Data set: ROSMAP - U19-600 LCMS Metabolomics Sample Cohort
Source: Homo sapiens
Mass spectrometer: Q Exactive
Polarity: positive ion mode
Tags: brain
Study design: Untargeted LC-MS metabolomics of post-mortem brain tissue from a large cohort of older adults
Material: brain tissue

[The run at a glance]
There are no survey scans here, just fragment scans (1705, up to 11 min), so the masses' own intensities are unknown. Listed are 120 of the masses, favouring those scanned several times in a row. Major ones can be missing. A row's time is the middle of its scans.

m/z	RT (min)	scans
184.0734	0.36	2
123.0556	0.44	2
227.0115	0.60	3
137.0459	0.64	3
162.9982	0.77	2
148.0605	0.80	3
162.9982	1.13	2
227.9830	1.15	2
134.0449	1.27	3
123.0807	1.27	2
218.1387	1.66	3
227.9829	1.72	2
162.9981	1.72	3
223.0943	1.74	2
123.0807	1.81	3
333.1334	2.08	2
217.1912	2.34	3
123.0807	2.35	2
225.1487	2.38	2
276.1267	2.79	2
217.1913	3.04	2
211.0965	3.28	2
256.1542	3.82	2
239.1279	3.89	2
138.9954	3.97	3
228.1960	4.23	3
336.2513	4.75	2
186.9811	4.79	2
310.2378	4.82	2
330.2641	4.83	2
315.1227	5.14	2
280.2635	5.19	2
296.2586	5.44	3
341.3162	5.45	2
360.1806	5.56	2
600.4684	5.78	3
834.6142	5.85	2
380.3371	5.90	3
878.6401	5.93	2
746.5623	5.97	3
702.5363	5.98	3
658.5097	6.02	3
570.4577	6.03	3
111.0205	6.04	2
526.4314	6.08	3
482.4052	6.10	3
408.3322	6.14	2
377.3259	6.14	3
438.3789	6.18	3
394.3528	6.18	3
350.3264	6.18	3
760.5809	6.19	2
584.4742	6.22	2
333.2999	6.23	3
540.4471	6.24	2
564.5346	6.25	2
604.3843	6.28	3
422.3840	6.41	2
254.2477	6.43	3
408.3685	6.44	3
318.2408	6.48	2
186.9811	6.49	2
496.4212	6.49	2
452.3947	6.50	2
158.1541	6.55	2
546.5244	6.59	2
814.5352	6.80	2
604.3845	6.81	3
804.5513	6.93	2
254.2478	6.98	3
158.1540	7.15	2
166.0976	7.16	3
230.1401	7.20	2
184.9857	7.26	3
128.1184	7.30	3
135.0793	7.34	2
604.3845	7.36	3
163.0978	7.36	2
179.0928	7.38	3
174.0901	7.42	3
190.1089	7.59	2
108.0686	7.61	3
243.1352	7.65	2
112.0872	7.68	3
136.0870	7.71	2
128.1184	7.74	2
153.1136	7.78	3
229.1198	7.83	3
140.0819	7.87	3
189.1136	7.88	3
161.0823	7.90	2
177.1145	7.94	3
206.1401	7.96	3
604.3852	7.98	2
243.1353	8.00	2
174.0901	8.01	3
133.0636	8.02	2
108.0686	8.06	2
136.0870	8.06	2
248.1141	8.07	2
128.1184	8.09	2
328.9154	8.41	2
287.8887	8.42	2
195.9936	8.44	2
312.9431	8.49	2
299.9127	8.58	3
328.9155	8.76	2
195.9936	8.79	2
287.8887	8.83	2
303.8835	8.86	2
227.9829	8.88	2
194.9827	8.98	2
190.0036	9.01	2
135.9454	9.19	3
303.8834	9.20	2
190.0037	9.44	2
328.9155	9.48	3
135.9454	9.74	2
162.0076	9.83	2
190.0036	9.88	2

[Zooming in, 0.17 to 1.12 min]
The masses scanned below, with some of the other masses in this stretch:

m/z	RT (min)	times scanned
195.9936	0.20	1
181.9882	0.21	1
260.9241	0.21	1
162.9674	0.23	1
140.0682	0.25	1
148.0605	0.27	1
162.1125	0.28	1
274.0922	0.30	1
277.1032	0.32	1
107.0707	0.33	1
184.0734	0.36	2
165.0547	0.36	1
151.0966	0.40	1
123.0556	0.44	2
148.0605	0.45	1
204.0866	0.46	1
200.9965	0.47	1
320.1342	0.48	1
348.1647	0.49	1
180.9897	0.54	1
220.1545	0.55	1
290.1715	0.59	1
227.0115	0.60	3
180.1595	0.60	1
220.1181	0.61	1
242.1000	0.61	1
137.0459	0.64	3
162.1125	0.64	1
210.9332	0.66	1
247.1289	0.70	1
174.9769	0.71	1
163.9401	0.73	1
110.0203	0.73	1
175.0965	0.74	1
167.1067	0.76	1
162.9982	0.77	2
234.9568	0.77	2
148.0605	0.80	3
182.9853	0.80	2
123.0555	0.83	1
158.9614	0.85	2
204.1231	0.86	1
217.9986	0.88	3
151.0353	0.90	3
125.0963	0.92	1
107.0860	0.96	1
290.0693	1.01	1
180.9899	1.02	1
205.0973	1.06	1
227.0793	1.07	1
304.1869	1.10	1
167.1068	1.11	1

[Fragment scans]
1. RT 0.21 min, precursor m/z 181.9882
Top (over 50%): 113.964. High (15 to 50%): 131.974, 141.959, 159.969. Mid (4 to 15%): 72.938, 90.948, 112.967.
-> Reads as inorganic or metal-containing ion. Confidence 0.80.

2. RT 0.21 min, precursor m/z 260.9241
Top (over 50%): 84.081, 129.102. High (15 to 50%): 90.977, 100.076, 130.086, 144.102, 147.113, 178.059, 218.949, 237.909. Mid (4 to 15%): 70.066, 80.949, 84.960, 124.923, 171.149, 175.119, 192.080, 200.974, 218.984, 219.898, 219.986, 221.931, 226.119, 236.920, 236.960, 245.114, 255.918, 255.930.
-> No confident match or formula.

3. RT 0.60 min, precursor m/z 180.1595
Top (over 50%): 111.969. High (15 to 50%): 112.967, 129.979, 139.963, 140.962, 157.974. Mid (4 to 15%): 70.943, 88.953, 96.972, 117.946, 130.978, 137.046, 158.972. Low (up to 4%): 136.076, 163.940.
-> Reads as inorganic or metal-containing ion. This scan alone may not settle the call. Confidence 0.78.

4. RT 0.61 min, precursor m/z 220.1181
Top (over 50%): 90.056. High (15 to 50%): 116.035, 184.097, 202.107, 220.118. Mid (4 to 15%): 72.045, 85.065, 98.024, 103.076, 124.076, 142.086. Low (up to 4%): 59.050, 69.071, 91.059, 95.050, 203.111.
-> [M+H]+, C9H17NO5, CC(C)(CO)C(O)C(=O)NCCC(=O)O, pantothenic acid [level 2]. Compound class: Organic oxygen compounds / Organooxygen compounds.
Fragment ions:
59.050 C3H7O+
69.071 C5H9+
72.045 C3H6NO+
85.065 C5H9O+
90.056 C3H8NO2+
95.050 C6H7O+
98.024 C4H4NO2+
103.076 C5H11O2+
116.035 C4H6NO3+
124.076 C7H10NO+
142.086 C7H12NO2+
184.097 C9H14NO3+
202.107 C9H16NO4+
220.118 C9H18NO5+ (precursor)

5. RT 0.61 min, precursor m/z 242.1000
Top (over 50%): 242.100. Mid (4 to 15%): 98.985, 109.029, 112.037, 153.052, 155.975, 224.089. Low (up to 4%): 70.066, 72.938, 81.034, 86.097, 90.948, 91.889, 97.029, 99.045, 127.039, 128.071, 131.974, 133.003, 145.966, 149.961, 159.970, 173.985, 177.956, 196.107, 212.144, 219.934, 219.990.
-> Elutes with scan 4, and together they fit one molecule, C9H17NO5, as [M+H]+ there and [M+Na]+ here. [M+Na]+ of C9H17NO5; best candidate, uncertain: pantothenic acid, CC(C)(CO)C(O)C(=O)NCCC(=O)O. Confidence 0.56.
Possible structures for C9H17NO5 [M+Na]+ (probability):
pantothenic acid, CC(C)(CO)C(O)C(=O)NCCC(=O)O, p=0.56
other, p=0.44
Fragment ions:
70.066 C4H8N+
81.034 C5H5O+
86.097 C5H12N+
97.029 C5H5O2+
99.045 C5H7O2+
109.029 C6H5O2+
112.037 C3H7NNaO2+
127.039 C6H7O3+
128.071 C6H10NO2+
153.052 C6H10NaO3+
224.089 C9H15NNaO4+
242.100 C9H17NNaO5+ (precursor)

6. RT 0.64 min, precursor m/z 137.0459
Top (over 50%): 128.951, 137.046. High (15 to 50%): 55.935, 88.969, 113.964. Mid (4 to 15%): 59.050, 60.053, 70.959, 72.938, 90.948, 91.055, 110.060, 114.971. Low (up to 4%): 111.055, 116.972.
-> Best ion formula, uncertain: C5H5N4O+. This scan alone may not settle the call. Much of the strong signal is not assigned to this ion.

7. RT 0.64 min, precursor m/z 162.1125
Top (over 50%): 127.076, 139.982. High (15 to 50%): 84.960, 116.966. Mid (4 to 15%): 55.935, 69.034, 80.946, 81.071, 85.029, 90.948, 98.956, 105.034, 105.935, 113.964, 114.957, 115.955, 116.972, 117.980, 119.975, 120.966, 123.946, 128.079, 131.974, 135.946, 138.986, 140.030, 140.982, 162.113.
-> Ion C7H16NO3+, likely [M+NH4]+ of C7H12O3; structure open. Much of the strong signal is not assigned to this ion.

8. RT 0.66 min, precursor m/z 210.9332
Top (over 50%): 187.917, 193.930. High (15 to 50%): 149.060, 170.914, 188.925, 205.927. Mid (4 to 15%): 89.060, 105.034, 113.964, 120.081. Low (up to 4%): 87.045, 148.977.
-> Reads as inorganic or metal-containing ion. Confidence 0.80.

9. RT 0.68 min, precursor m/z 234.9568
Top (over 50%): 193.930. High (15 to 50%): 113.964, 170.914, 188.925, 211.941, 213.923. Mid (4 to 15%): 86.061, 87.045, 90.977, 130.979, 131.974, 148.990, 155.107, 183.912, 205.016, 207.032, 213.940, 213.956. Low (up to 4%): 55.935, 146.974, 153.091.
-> Reads as inorganic or metal-containing ion. Confidence 0.80.

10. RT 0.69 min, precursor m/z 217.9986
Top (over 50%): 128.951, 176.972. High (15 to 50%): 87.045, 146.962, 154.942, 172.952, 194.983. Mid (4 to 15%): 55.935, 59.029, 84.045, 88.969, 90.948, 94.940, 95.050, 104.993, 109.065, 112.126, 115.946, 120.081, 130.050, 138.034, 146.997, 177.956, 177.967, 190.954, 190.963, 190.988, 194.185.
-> Reads as inorganic or metal-containing ion. Confidence 0.80.

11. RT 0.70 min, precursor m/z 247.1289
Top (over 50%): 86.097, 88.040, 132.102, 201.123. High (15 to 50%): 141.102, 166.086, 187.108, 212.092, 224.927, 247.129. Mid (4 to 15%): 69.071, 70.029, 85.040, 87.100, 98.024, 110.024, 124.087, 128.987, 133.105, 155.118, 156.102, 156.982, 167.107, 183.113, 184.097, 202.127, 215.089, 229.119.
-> Ion C10H19N2O5+, likely [M+H]+ of C10H18N2O5; structure open. Confidence 0.96. Class: Carboxylic acids and derivatives.
Possible structures for C10H18N2O5 [M+H]+ (probability):
Asp-Ile, CCC(C)C(NC(=O)C(N)CC(=O)O)C(=O)O, p=0.23
aspartylleucine, CC(C)CC(NC(=O)C(N)CC(=O)O)C(=O)O, p=0.15
other, p=0.62
Fragment ions:
69.071 C5H9+
70.029 C3H4NO+
85.040 C3H5N2O+
86.097 C5H12N+
88.040 C3H6NO2+
98.024 C4H4NO2+
110.024 C5H4NO2+
132.102 C6H14NO2+
141.102 C7H13N2O+
155.118 C8H15N2O+
156.102 C8H14NO2+
166.086 C9H12NO2+
183.113 C9H15N2O2+
184.097 C9H14NO3+
187.108 C8H15N2O3+
201.123 C9H17N2O3+
212.092 C10H14NO4+
229.119 C10H17N2O4+
247.129 C10H19N2O5+ (precursor)

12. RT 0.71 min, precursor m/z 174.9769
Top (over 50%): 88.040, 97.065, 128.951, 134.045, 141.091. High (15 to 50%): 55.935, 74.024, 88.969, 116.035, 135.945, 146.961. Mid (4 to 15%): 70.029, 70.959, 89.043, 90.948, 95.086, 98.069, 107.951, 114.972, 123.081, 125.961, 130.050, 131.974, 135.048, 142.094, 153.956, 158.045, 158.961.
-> Reads as inorganic or metal-containing ion. Confidence 0.80.

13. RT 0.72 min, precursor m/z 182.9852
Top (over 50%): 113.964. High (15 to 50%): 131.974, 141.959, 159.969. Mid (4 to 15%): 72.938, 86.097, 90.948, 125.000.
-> Reads as inorganic or metal-containing ion. Confidence 0.80.

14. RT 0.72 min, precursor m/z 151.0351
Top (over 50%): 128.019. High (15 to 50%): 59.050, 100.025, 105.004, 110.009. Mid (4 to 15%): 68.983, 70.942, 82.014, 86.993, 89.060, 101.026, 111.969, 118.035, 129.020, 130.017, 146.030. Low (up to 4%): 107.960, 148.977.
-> Likely magnesium adduct ion: MgC5H7N2O2+. Confidence 0.79.

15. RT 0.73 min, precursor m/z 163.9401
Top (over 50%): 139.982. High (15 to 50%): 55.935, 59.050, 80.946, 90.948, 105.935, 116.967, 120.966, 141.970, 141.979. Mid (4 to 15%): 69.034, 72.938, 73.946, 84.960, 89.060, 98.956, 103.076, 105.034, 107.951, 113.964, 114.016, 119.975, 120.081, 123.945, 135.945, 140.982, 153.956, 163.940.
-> Reads as inorganic or metal-containing ion. Confidence 0.80.

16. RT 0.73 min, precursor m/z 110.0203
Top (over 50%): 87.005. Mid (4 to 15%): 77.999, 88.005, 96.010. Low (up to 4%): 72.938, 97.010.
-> Reads as inorganic or metal-containing ion. Confidence 0.92.

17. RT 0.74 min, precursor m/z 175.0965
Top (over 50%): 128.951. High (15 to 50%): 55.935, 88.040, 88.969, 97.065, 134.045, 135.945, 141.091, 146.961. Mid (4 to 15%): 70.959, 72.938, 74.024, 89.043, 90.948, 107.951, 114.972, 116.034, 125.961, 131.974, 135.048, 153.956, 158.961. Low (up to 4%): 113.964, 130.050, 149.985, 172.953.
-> Ion C8H15O4+, likely [M+H]+ of C8H14O4; structure open. Much of the strong signal is not assigned to this ion.

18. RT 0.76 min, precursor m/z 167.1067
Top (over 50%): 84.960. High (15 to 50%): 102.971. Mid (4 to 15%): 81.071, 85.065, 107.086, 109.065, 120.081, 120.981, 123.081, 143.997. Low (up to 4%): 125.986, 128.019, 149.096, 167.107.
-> Ion C10H15O2+, likely [M+H]+ of C10H14O2; structure open. Much of the strong signal is not assigned to this ion.

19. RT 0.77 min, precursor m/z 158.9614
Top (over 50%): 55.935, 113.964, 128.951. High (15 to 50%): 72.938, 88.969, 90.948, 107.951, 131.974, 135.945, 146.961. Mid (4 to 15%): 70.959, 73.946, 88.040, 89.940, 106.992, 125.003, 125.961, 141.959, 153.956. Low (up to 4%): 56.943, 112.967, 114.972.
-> Reads as salt cluster ion. Confidence 0.80.

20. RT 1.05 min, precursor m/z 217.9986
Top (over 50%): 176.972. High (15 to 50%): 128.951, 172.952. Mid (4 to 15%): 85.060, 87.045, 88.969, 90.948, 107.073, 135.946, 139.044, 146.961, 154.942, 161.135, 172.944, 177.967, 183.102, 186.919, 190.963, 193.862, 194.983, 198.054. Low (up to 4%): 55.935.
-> Reads as inorganic or metal-containing ion. Confidence 0.80.

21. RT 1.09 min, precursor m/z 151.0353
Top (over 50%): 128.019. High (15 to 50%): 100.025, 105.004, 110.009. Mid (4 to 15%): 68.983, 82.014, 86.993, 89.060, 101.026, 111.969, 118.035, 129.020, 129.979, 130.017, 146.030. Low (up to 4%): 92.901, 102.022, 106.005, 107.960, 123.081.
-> Likely magnesium adduct ion: MgC5H7N2O2+. Confidence 0.79.

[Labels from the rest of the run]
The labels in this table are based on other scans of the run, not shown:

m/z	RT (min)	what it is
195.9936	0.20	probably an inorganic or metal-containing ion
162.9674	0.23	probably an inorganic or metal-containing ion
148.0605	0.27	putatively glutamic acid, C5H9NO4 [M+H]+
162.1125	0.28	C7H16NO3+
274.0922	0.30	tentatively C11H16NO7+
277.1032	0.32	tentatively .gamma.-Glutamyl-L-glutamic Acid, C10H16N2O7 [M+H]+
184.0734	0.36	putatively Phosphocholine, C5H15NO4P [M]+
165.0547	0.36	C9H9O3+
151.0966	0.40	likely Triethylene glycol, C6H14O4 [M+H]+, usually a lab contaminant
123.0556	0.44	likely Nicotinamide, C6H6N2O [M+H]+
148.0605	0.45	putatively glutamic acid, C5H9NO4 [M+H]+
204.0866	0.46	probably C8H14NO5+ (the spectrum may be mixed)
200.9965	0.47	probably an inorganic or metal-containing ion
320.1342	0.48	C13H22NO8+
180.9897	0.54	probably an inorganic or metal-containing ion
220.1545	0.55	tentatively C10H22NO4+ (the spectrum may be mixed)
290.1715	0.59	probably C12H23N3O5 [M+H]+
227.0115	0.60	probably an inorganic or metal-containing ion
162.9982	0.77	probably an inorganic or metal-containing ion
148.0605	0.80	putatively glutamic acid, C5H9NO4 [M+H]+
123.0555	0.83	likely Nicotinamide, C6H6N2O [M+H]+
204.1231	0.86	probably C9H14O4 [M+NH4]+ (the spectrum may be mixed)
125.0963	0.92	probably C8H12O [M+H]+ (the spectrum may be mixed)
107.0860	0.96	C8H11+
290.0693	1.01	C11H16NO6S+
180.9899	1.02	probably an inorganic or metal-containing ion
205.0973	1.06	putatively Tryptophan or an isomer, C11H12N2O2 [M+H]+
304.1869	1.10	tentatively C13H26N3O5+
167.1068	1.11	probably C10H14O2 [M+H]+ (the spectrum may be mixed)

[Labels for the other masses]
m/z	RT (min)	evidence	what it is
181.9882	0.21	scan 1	probably an inorganic or metal-containing ion
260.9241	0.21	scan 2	unknown
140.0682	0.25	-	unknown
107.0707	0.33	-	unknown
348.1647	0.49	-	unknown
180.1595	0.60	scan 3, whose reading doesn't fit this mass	unknown
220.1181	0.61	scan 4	putatively pantothenic acid, C9H17NO5 [M+H]+
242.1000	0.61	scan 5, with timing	probably [M+Na]+ of the molecule that gives 220.1181 (putatively pantothenic acid)
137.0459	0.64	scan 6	tentatively C5H5N4O+ (the spectrum may be mixed)
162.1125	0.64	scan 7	probably C7H12O3 [M+NH4]+ (the spectrum may be mixed)
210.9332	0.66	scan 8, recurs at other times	probably an inorganic or metal-containing ion (perhaps background, or a peak's tail)
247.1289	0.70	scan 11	probably C10H18N2O5 [M+H]+
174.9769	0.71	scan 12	probably an inorganic or metal-containing ion
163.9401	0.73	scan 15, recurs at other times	probably an inorganic or metal-containing ion (perhaps background, or a peak's tail)
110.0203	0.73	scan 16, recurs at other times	probably an inorganic or metal-containing ion (perhaps background, or a peak's tail)
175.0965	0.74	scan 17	probably C8H14O4 [M+H]+ (the spectrum may be mixed)
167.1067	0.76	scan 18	probably C10H14O2 [M+H]+ (the spectrum may be mixed)
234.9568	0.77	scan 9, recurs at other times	probably an inorganic or metal-containing ion (perhaps background, or a peak's tail)
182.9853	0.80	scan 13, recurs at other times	probably an inorganic or metal-containing ion (perhaps background, or a peak's tail)
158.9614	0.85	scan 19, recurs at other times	probably a salt cluster ion (perhaps background, or a peak's tail)
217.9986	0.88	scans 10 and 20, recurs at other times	probably an inorganic or metal-containing ion (perhaps background, or a peak's tail)
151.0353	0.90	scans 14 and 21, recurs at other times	probably a magnesium adduct ion (perhaps background, or a peak's tail)
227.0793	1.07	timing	probably [M+Na]+ of the molecule that gives 205.0973 (putatively Tryptophan or an isomer)

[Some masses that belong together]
- At 0.61 min, 2 masses probably come from one molecule, putatively pantothenic acid (C9H17NO5): 220.1181 [M+H]+ and 242.1000 [M+Na]+.
- At 1.06 min, 2 masses probably come from one molecule, putatively Tryptophan or an isomer (C11H12N2O2): 205.0973 [M+H]+ and 227.0793 [M+Na]+.